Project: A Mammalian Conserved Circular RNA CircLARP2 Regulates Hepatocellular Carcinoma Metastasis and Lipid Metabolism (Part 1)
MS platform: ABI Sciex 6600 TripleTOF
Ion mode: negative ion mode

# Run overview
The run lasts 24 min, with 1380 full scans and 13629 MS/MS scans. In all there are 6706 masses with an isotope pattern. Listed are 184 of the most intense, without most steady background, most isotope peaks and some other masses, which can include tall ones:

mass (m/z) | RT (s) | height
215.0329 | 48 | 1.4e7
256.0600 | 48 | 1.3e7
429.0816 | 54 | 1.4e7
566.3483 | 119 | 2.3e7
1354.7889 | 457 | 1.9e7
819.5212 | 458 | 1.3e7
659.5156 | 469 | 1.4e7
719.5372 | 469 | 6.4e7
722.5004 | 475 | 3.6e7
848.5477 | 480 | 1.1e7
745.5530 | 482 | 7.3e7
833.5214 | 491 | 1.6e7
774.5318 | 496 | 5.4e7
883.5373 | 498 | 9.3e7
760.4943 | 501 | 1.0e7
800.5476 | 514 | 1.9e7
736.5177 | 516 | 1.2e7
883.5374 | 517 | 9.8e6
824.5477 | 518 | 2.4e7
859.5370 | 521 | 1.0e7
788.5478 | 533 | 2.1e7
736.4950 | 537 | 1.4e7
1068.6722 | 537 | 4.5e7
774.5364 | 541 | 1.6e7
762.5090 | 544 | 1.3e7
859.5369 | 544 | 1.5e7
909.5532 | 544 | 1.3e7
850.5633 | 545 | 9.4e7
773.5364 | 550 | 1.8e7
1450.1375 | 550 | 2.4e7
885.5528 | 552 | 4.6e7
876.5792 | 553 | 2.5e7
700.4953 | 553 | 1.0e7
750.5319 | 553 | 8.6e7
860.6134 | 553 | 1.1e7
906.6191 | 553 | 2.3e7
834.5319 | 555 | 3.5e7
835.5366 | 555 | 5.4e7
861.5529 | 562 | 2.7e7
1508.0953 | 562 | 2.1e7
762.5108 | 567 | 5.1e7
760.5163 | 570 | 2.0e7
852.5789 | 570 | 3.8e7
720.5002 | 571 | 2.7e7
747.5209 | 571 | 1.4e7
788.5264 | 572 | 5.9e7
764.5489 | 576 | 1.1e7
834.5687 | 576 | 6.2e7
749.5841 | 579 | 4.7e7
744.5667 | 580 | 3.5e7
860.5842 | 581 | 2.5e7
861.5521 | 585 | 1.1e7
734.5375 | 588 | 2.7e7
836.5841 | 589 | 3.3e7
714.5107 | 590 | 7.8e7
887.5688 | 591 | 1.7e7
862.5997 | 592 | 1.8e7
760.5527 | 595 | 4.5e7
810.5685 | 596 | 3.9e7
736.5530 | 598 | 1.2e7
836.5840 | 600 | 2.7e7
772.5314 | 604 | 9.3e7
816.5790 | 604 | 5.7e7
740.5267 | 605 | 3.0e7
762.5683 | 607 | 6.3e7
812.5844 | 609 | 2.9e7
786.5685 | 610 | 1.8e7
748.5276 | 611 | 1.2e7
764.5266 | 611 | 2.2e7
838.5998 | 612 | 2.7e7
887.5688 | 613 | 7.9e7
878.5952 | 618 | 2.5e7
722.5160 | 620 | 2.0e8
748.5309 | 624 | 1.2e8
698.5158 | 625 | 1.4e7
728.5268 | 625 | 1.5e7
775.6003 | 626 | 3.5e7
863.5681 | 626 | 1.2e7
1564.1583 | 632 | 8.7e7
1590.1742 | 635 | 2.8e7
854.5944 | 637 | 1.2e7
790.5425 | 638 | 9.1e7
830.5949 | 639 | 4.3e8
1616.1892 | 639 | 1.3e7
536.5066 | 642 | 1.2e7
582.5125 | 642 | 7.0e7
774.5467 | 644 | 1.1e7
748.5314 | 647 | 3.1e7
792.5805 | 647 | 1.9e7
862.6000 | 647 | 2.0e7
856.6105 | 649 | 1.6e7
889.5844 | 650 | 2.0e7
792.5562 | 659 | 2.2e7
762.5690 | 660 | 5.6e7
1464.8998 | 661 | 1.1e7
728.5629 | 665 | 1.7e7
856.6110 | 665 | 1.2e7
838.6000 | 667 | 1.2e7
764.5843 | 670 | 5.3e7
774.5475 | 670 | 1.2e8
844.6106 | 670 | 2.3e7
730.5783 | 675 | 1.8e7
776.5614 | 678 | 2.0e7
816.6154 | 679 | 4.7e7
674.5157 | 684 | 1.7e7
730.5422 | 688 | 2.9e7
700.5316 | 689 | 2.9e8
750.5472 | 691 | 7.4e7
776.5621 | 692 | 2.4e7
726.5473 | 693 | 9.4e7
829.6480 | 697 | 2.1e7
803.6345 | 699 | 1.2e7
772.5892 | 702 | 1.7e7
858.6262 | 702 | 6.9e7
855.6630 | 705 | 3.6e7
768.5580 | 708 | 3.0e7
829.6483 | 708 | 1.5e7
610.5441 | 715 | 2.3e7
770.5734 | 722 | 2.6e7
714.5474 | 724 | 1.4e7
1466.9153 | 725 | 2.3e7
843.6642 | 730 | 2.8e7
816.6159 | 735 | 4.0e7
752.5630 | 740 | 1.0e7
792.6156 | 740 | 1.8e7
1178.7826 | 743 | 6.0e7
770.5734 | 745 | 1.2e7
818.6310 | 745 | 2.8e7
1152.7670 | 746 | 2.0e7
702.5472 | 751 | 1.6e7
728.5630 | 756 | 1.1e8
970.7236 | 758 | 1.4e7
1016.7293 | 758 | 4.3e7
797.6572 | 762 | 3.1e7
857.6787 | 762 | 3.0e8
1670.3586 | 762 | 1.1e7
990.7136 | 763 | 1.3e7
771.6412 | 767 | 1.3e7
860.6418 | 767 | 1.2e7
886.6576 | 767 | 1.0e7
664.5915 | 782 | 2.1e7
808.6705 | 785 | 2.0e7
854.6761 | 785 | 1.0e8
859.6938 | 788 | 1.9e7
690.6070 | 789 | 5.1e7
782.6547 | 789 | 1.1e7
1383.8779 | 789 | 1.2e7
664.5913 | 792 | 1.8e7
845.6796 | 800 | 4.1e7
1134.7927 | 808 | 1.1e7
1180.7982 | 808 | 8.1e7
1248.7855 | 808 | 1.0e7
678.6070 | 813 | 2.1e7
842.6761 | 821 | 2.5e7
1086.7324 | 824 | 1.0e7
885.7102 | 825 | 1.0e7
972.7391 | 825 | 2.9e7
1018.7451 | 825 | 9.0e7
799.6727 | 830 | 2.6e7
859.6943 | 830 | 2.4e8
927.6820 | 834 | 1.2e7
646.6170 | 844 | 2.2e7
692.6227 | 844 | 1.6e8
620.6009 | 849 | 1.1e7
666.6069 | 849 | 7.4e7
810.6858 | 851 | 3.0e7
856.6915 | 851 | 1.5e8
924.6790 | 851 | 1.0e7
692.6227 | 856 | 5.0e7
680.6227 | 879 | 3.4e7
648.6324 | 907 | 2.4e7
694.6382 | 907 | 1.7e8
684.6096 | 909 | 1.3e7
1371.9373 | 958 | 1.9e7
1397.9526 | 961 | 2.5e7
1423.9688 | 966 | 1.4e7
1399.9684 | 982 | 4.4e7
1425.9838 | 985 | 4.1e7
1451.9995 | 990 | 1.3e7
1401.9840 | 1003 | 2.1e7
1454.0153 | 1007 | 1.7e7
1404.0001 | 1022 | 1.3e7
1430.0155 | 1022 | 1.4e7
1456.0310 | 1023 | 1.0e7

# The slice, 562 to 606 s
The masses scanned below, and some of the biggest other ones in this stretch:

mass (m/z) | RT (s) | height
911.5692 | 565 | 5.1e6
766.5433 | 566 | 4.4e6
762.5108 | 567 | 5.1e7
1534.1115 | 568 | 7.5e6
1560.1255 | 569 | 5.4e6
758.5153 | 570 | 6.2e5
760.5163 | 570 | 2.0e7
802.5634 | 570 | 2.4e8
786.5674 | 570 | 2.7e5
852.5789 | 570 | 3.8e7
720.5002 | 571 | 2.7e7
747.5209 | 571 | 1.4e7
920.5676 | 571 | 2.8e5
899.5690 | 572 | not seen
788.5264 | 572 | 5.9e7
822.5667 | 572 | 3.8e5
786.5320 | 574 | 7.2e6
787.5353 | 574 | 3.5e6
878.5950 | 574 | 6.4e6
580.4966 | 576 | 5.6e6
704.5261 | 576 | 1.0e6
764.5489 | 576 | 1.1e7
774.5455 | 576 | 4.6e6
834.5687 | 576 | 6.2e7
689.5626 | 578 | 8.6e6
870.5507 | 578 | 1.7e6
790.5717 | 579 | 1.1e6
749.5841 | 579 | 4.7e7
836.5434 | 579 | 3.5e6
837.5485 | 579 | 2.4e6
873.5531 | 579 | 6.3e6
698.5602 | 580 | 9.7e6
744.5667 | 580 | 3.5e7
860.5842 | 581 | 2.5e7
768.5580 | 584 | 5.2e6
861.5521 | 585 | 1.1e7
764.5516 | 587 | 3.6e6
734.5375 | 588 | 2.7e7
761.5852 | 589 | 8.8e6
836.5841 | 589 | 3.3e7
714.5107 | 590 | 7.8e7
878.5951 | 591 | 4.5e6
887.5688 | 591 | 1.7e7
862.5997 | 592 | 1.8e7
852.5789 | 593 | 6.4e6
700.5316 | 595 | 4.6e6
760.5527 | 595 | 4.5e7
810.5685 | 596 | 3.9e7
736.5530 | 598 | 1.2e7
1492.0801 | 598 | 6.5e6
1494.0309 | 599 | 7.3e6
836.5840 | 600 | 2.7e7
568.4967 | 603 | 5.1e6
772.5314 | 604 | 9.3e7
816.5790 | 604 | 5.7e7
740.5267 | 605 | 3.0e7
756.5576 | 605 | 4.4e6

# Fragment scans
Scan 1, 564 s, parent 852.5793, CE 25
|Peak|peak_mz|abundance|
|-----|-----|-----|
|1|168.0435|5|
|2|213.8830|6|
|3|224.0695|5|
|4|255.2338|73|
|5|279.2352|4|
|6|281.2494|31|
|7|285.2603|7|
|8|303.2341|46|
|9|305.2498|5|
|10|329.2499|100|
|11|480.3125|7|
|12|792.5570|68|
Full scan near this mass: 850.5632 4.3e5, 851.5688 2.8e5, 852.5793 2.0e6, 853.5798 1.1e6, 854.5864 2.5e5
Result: Lipid: PC 38:5 (C46H82NO8P, [M+HCOO]-). Sum composition; the individual chains are not resolved.
Peak assignments: m/z 792.5570 C45H79NO8P- (C2H4O2 lost); m/z 480.3125 C23H47NO7P-; m/z 329.2499 C22H33O2-; m/z 305.2498 C20H33O2-; m/z 303.2341 C20H31O2-; m/z 285.2603 C21H33-; m/z 281.2494 C18H33O2-; m/z 255.2338 C16H31O2-; m/z 224.0695 C7H15NO5P-; m/z 168.0435 C4H11NO4P-

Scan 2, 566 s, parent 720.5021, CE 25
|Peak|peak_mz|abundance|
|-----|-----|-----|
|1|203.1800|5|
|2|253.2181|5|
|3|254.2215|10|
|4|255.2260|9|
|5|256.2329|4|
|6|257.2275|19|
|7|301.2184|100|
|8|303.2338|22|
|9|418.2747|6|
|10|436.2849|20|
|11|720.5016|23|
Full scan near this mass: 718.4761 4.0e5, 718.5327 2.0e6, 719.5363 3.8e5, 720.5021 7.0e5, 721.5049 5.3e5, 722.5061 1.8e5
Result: Probably PE O-36:6, C41H72NO7P, as [M-H]-. Estimated probability 0.81.
Peak assignments: m/z 720.5016 C41H71NO7P- precursor; m/z 436.2849 C21H43NO6P-; m/z 418.2747 C21H41NO5P-; m/z 303.2338 C20H31O2-; m/z 301.2184 C20H29O2-; m/z 257.2275 C19H29-; m/z 253.2181 C16H29O2-

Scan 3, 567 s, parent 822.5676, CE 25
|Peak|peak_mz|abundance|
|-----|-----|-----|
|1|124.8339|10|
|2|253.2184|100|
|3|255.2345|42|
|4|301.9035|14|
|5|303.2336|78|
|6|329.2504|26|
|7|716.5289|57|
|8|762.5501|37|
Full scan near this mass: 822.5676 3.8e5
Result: Tentative composition C46H81NO9P-. This ion alone may not settle the call. Estimated probability 0.75.
Peak assignments: m/z 716.5289 C46H70NO5-; m/z 329.2504 C22H33O2-; m/z 303.2336 C20H31O2-; m/z 255.2345 C16H31O2-; m/z 253.2184 C16H29O2-

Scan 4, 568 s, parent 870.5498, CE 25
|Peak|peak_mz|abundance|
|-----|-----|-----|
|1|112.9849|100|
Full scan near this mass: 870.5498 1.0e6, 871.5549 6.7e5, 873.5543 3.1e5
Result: Tentative composition C44H82NNaO12P-. This ion alone may not settle the call.

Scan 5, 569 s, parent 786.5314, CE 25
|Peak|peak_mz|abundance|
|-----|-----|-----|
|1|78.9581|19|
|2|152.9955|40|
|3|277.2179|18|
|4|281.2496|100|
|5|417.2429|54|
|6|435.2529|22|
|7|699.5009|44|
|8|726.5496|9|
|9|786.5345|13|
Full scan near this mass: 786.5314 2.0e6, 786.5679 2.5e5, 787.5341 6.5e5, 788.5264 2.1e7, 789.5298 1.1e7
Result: Tentative composition C40H78NNaO10P-. This ion alone may not settle the call. Estimated probability 0.78.
Peak assignments: m/z 786.5345 C40H78NNaO10P- precursor; m/z 699.5009 C39H72O8P-; m/z 435.2529 C21H40O7P-; m/z 281.2496 C18H33O2-; m/z 277.2179 C18H29O2-

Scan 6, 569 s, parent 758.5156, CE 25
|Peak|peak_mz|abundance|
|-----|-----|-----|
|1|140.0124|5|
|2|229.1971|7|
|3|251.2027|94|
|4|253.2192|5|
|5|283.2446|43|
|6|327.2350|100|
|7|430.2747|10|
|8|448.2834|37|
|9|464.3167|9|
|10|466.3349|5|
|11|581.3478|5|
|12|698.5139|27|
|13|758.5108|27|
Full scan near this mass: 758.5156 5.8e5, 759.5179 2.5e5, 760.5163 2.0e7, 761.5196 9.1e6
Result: Candidate ion formulas, none certain: C45H73ClNO6- 0.15. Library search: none. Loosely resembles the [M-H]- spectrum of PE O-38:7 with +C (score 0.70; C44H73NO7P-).

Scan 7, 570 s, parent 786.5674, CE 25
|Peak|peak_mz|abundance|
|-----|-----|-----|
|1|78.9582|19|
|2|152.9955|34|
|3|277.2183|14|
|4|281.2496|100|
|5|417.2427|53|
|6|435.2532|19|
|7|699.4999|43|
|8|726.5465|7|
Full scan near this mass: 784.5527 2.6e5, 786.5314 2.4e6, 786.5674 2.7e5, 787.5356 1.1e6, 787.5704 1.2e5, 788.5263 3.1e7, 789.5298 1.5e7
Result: Probably PS O-37:2, C43H82NO9P, as [M-H]-. Estimated probability 0.90. The spectrum may be mixed.
Peak assignments: m/z 726.5465 C41H77NO7P- (C2H4O2 lost); m/z 699.4999 C39H72O8P- (C4H9NO lost); m/z 435.2532 C21H40O7P-; m/z 417.2427 C21H38O6P-; m/z 281.2496 C18H33O2-; m/z 277.2183 C18H29O2-; m/z 152.9955 C3H6O5P-

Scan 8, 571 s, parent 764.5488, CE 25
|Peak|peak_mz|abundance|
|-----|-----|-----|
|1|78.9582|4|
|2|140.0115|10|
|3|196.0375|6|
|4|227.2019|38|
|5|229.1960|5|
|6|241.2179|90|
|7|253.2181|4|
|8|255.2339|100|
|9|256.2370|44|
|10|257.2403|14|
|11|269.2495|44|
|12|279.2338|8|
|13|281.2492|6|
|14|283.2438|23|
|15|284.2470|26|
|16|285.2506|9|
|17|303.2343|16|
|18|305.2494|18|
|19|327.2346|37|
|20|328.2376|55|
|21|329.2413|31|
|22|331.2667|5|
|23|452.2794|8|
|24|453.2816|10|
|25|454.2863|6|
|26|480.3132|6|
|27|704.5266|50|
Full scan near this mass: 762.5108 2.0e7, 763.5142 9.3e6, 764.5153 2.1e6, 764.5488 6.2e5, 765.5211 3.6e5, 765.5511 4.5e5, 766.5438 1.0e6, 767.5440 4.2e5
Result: Probably PE 33:0, C38H76NO8P, as [M+CH3COO]-. Estimated probability 0.75. The spectrum may be mixed.
Peak assignments: m/z 704.5266 C38H75NO8P- (C2H4O2 lost); m/z 452.2794 C21H43NO7P-; m/z 327.2346 C22H31O2-; m/z 305.2494 C20H33O2-; m/z 303.2343 C20H31O2-; m/z 283.2438 C21H31-; m/z 281.2492 C18H33O2-; m/z 279.2338 C18H31O2-; m/z 269.2495 C17H33O2-; m/z 255.2339 C16H31O2-; m/z 253.2181 C16H29O2-; m/z 241.2179 C15H29O2-; m/z 229.1960 C17H25-; m/z 227.2019 C14H27O2-; m/z 140.0115 C2H7NO4P-

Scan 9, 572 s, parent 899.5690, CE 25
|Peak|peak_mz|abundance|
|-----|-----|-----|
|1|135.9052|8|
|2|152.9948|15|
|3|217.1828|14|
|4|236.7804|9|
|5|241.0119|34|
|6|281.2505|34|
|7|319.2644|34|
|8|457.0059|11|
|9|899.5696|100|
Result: Fragments are those of a phosphatidylinositol. Mass fits PI 18:1_21:3, C48H85O13P, as [M-H]-.
Peak assignments: m/z 899.5696 C48H84O13P- precursor; m/z 319.2644 C21H35O2-; m/z 281.2505 C18H33O2-; m/z 241.0119 C6H10O8P-

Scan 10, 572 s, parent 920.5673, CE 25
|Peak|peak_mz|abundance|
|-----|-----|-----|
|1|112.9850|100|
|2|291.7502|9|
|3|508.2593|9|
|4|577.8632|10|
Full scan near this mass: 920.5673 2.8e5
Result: Comes out with scan 1, and together they fit one molecule, C46H82NO8P, as [M+HCOO]- there and [M+HCOO+HCOONa]- here. So this ion is probably C48H84NNaO12P-.

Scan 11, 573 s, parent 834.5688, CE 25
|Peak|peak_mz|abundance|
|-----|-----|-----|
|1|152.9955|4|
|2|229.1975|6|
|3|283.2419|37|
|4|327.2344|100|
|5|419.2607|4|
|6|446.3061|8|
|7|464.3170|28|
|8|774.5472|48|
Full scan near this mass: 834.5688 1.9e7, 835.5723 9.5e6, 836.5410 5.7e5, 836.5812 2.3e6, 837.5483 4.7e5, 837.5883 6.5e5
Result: Probably PC O-38:7, C46H80NO7P, as [M+HCOO]-. Estimated probability 0.75.
Peak assignments: m/z 774.5472 C45H77NO7P- (C2H4O2 lost); m/z 446.3061 C23H45NO5P-; m/z 419.2607 C28H35O3-; m/z 327.2344 C22H31O2-; m/z 229.1975 C17H25-; m/z 152.9955 C3H6O5P-

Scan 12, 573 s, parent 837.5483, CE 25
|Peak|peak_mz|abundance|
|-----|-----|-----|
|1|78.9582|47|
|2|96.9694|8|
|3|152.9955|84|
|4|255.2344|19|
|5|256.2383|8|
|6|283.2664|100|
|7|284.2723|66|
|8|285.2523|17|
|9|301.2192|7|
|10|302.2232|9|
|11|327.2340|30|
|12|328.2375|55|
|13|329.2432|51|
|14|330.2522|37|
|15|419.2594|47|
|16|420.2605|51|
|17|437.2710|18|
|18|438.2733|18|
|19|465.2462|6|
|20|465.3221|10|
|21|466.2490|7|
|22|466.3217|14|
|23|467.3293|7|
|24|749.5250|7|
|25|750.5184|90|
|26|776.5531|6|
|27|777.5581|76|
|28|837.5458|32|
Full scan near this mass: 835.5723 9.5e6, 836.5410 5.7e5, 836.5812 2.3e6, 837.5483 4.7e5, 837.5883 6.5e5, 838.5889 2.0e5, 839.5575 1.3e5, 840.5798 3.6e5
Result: Tentative composition C46H79NO10P-. The selected precursor is its M+1 isotope peak. The spectrum may be mixed.

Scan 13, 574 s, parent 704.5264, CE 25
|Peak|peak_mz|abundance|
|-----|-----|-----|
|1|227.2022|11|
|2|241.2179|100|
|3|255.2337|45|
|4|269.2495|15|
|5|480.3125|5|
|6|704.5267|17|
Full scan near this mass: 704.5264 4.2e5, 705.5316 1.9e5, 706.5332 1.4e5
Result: Elutes with scan 8, and together they fit one molecule, C38H76NO8P, as [M+CH3COO]- there and [M-H]- here. That would make the ion C38H75NO8P-.
Peak assignments: m/z 704.5267 C38H75NO8P- precursor; m/z 480.3125 C23H47NO7P-; m/z 269.2495 C17H33O2-; m/z 255.2337 C16H31O2-; m/z 241.2179 C15H29O2-; m/z 227.2022 C14H27O2-

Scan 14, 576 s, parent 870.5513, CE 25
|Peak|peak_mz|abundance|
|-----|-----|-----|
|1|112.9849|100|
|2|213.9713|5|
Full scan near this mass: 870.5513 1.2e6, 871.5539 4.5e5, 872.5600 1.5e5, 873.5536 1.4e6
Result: Composition C44H82NNaO12P-; not identified further. This ion alone may not settle the call.

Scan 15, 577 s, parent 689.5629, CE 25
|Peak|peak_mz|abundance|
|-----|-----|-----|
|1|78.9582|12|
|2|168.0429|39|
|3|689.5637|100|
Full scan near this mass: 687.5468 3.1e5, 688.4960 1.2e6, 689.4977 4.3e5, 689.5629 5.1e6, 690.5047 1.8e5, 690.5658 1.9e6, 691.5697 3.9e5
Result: Likely formula C38H79N2O6P ([M-H]-, ion C38H78N2O6P-). Estimated probability 0.78.
Peak assignments: m/z 689.5637 C38H78N2O6P- precursor; m/z 168.0429 C4H11NO4P-

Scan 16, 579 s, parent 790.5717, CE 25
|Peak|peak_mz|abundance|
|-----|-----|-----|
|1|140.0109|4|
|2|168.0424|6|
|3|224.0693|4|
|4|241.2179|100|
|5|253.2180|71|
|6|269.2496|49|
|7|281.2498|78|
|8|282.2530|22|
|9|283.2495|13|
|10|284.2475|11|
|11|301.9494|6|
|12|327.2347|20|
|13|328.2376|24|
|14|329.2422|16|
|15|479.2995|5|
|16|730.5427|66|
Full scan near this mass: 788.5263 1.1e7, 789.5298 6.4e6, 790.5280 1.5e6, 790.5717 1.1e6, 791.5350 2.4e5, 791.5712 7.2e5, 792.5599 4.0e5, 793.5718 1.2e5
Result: Tentative composition C42H80NO12-. Estimated probability 0.58. The spectrum may be mixed.
Peak assignments: m/z 327.2347 C22H31O2-; m/z 281.2498 C18H33O2-; m/z 269.2496 C17H33O2-; m/z 253.2180 C16H29O2-; m/z 241.2179 C15H29O2-

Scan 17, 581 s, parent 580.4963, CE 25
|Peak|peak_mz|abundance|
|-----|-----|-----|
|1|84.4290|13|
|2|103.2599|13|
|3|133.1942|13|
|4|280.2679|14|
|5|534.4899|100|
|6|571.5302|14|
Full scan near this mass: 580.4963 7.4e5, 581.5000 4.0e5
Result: Composition C35H66NO5-; not identified further. Estimated probability 0.97.
Peak assignments: m/z 534.4899 C34H64NO3- (CH2O2 lost)

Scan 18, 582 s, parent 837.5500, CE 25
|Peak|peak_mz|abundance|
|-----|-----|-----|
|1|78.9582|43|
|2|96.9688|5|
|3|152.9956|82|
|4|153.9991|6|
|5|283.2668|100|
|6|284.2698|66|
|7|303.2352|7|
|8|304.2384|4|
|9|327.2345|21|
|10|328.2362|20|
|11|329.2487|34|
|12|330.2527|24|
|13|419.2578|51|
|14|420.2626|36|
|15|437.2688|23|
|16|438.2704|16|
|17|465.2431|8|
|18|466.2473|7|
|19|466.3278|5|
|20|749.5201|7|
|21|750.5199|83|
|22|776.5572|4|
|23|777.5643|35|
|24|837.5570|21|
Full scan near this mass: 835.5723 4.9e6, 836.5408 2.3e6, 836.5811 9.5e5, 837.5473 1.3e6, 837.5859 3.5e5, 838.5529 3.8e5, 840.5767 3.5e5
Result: Composition C46H79NO10P-; not identified further. The selected precursor is its M+1 isotope peak.

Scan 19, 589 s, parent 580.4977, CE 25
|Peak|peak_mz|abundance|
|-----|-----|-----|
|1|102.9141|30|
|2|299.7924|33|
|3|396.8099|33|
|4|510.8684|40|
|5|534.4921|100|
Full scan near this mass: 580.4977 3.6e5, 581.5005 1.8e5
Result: Tentative composition C35H66NO5-. A better scan would help confirm this. Some main peaks are unassigned, so the spectrum may be mixed.

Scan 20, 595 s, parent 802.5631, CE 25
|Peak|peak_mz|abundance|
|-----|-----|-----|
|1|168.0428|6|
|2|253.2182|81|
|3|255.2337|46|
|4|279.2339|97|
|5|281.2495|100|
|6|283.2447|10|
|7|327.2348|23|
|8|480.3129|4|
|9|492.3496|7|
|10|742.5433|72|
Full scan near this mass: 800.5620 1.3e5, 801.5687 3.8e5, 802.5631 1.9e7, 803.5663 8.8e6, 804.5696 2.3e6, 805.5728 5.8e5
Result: phosphatidylcholine; PC 34:2; C42H80NO8P; [M+HCOO]-.
Peak assignments: m/z 742.5433 C41H77NO8P- (C2H4O2 lost); m/z 327.2348 C22H31O2-; m/z 283.2447 C21H31-; m/z 281.2495 C18H33O2-; m/z 279.2339 C18H31O2-; m/z 255.2337 C16H31O2-; m/z 253.2182 C16H29O2-; m/z 168.0428 C4H11NO4P-

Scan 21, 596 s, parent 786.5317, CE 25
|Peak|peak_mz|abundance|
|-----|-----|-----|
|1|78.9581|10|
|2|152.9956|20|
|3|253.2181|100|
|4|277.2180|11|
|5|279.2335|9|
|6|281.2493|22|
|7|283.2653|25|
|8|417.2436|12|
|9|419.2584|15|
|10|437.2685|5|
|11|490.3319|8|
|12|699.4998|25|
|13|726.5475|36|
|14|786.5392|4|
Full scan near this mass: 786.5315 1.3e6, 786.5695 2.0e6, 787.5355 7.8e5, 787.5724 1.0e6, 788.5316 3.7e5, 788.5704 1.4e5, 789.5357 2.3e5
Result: This mass peaks at the same time as that of scan 8, and the two masses fit one molecule, C38H76NO8P, as [M+CH3COO]- there and [M-H+CH3COONa]- here. Going by this scan only: Probably PS 36:2, C42H78NO10P, as [M-H]-. Estimated probability 0.89. The spectrum may be mixed.
Peak assignments: m/z 786.5392 C42H77NO10P- precursor; m/z 699.4998 C39H72O8P- (C3H5NO2 lost); m/z 490.3319 C25H49NO6P-; m/z 437.2685 C21H42O7P-; m/z 419.2584 C21H40O6P-; m/z 283.2653 C18H35O2-; m/z 281.2493 C18H33O2-; m/z 279.2335 C18H31O2-; m/z 277.2180 C18H29O2-; m/z 253.2181 C16H29O2-; m/z 152.9956 C3H6O5P-

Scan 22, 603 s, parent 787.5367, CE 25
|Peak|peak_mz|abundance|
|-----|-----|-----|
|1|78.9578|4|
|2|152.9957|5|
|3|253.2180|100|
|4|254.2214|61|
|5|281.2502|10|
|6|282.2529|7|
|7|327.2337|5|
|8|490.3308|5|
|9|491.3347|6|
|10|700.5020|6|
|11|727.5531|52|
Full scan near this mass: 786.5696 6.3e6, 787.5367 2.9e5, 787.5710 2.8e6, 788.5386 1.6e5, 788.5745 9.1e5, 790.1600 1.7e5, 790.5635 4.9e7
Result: Tentative composition C42H77NO10P-. The selected precursor is its M+1 isotope peak. The spectrum may be mixed.

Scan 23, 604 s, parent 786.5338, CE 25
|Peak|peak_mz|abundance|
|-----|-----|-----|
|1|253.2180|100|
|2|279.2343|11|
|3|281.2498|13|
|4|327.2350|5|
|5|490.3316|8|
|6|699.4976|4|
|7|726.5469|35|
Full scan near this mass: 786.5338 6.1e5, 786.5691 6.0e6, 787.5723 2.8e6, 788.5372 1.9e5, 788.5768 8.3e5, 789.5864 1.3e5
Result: This mass peaks at the same time as that of scan 8, and the two masses fit one molecule, C38H76NO8P, as [M+CH3COO]- there and [M-H+CH3COONa]- here. Going by this scan only: Tentative composition C42H77NO10P-. Estimated probability 0.89. The spectrum may be mixed.
Peak assignments: m/z 699.4976 C39H72O8P- (C3H5NO2 lost); m/z 490.3316 C25H49NO6P-; m/z 327.2350 C22H31O2-; m/z 281.2498 C18H33O2-; m/z 279.2343 C18H31O2-; m/z 253.2180 C16H29O2-

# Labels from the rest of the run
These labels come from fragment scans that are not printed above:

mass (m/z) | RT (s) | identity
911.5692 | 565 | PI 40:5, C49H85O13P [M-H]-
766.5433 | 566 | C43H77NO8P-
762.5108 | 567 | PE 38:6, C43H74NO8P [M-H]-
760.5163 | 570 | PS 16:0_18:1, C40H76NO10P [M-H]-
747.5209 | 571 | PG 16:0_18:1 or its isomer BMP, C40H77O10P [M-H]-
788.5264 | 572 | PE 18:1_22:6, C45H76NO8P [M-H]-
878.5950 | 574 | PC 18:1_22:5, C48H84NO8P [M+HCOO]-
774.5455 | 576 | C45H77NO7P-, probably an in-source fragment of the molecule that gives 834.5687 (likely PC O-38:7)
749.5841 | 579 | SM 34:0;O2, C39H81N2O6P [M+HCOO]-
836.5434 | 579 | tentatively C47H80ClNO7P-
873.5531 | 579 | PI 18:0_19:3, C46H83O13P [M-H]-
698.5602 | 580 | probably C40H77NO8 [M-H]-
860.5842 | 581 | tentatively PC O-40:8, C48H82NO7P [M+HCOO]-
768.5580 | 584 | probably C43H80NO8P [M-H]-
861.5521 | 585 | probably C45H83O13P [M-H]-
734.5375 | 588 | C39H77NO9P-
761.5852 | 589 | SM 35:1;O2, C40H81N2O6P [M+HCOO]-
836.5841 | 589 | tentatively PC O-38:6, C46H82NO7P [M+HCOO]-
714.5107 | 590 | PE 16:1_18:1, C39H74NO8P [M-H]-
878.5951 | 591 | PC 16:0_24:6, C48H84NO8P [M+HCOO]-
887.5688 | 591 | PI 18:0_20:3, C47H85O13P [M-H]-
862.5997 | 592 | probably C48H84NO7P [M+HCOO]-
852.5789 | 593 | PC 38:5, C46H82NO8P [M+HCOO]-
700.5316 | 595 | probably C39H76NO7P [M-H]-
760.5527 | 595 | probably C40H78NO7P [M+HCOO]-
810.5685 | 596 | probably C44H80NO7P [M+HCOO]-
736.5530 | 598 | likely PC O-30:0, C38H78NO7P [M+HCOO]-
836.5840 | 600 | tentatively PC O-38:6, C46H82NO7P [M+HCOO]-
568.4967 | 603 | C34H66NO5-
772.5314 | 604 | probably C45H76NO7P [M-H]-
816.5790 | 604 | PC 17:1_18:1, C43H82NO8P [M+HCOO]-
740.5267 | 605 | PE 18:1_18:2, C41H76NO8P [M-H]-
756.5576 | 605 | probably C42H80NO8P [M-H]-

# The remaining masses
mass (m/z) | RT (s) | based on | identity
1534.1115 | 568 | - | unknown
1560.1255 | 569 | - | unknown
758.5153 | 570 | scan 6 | unknown
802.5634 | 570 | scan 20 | PC 34:2, C42H80NO8P [M+HCOO]-
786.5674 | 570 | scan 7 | likely PS O-37:2, C43H82NO9P [M-H]- (the spectrum may be mixed)
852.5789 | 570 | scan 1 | PC 38:5, C46H82NO8P [M+HCOO]-
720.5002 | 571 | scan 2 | likely PE O-36:6, C41H72NO7P [M-H]-
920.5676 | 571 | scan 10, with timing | probably [M+HCOO+HCOONa]- of the molecule that gives 852.5789 (PC 38:5)
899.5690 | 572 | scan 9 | PI 18:1_21:3, C48H85O13P [M-H]- (not in the survey scan, so doubtful)
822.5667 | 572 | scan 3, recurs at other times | tentatively C46H81NO9P- (perhaps background, or a peak's tail)
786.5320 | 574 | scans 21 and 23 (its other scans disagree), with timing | likely PS 36:2, C42H78NO10P [M-H]- (the spectrum may be mixed), though it may just be [M-H+CH3COONa]- of the molecule that gives 764.5489 (likely PE 33:0)
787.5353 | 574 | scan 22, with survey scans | probably an isotope peak of 786.5320
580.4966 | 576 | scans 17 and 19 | C35H66NO5-
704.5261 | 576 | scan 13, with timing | probably [M-H]- of the molecule that gives 764.5489 (likely PE 33:0)
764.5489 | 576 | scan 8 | likely PE 33:0, C38H76NO8P [M+CH3COO]- (the spectrum may be mixed)
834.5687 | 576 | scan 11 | likely PC O-38:7, C46H80NO7P [M+HCOO]-
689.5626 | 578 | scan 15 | probably C38H79N2O6P [M-H]-
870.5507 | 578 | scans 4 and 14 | tentatively C44H82NNaO12P-
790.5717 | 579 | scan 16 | tentatively C42H80NO12- (the spectrum may be mixed)
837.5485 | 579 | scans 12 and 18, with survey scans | probably an isotope peak of 836.5434
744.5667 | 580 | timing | probably [M+HCOO]- of the molecule that gives 698.5602 (C40H77NO8)
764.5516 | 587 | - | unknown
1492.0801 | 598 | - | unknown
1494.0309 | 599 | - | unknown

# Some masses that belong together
- At 570 s, 2 masses probably come from one molecule, PC 38:5 (C46H82NO8P): 852.5789 [M+HCOO]- and 920.5676 [M+HCOO+HCOONa]-.
- At 576 s, 2 masses probably come from one molecule, likely PC O-38:7 (C46H80NO7P): 834.5687 [M+HCOO]- and 774.5455 fragment.
- At 576 s, 2 masses probably come from one molecule, likely PE 33:0 (C38H76NO8P): 764.5489 [M+CH3COO]- and 704.5261 [M-H]-.
- At 580 s, 2 masses probably come from one molecule, C40H77NO8: 698.5602 [M-H]- and 744.5667 [M+HCOO]-.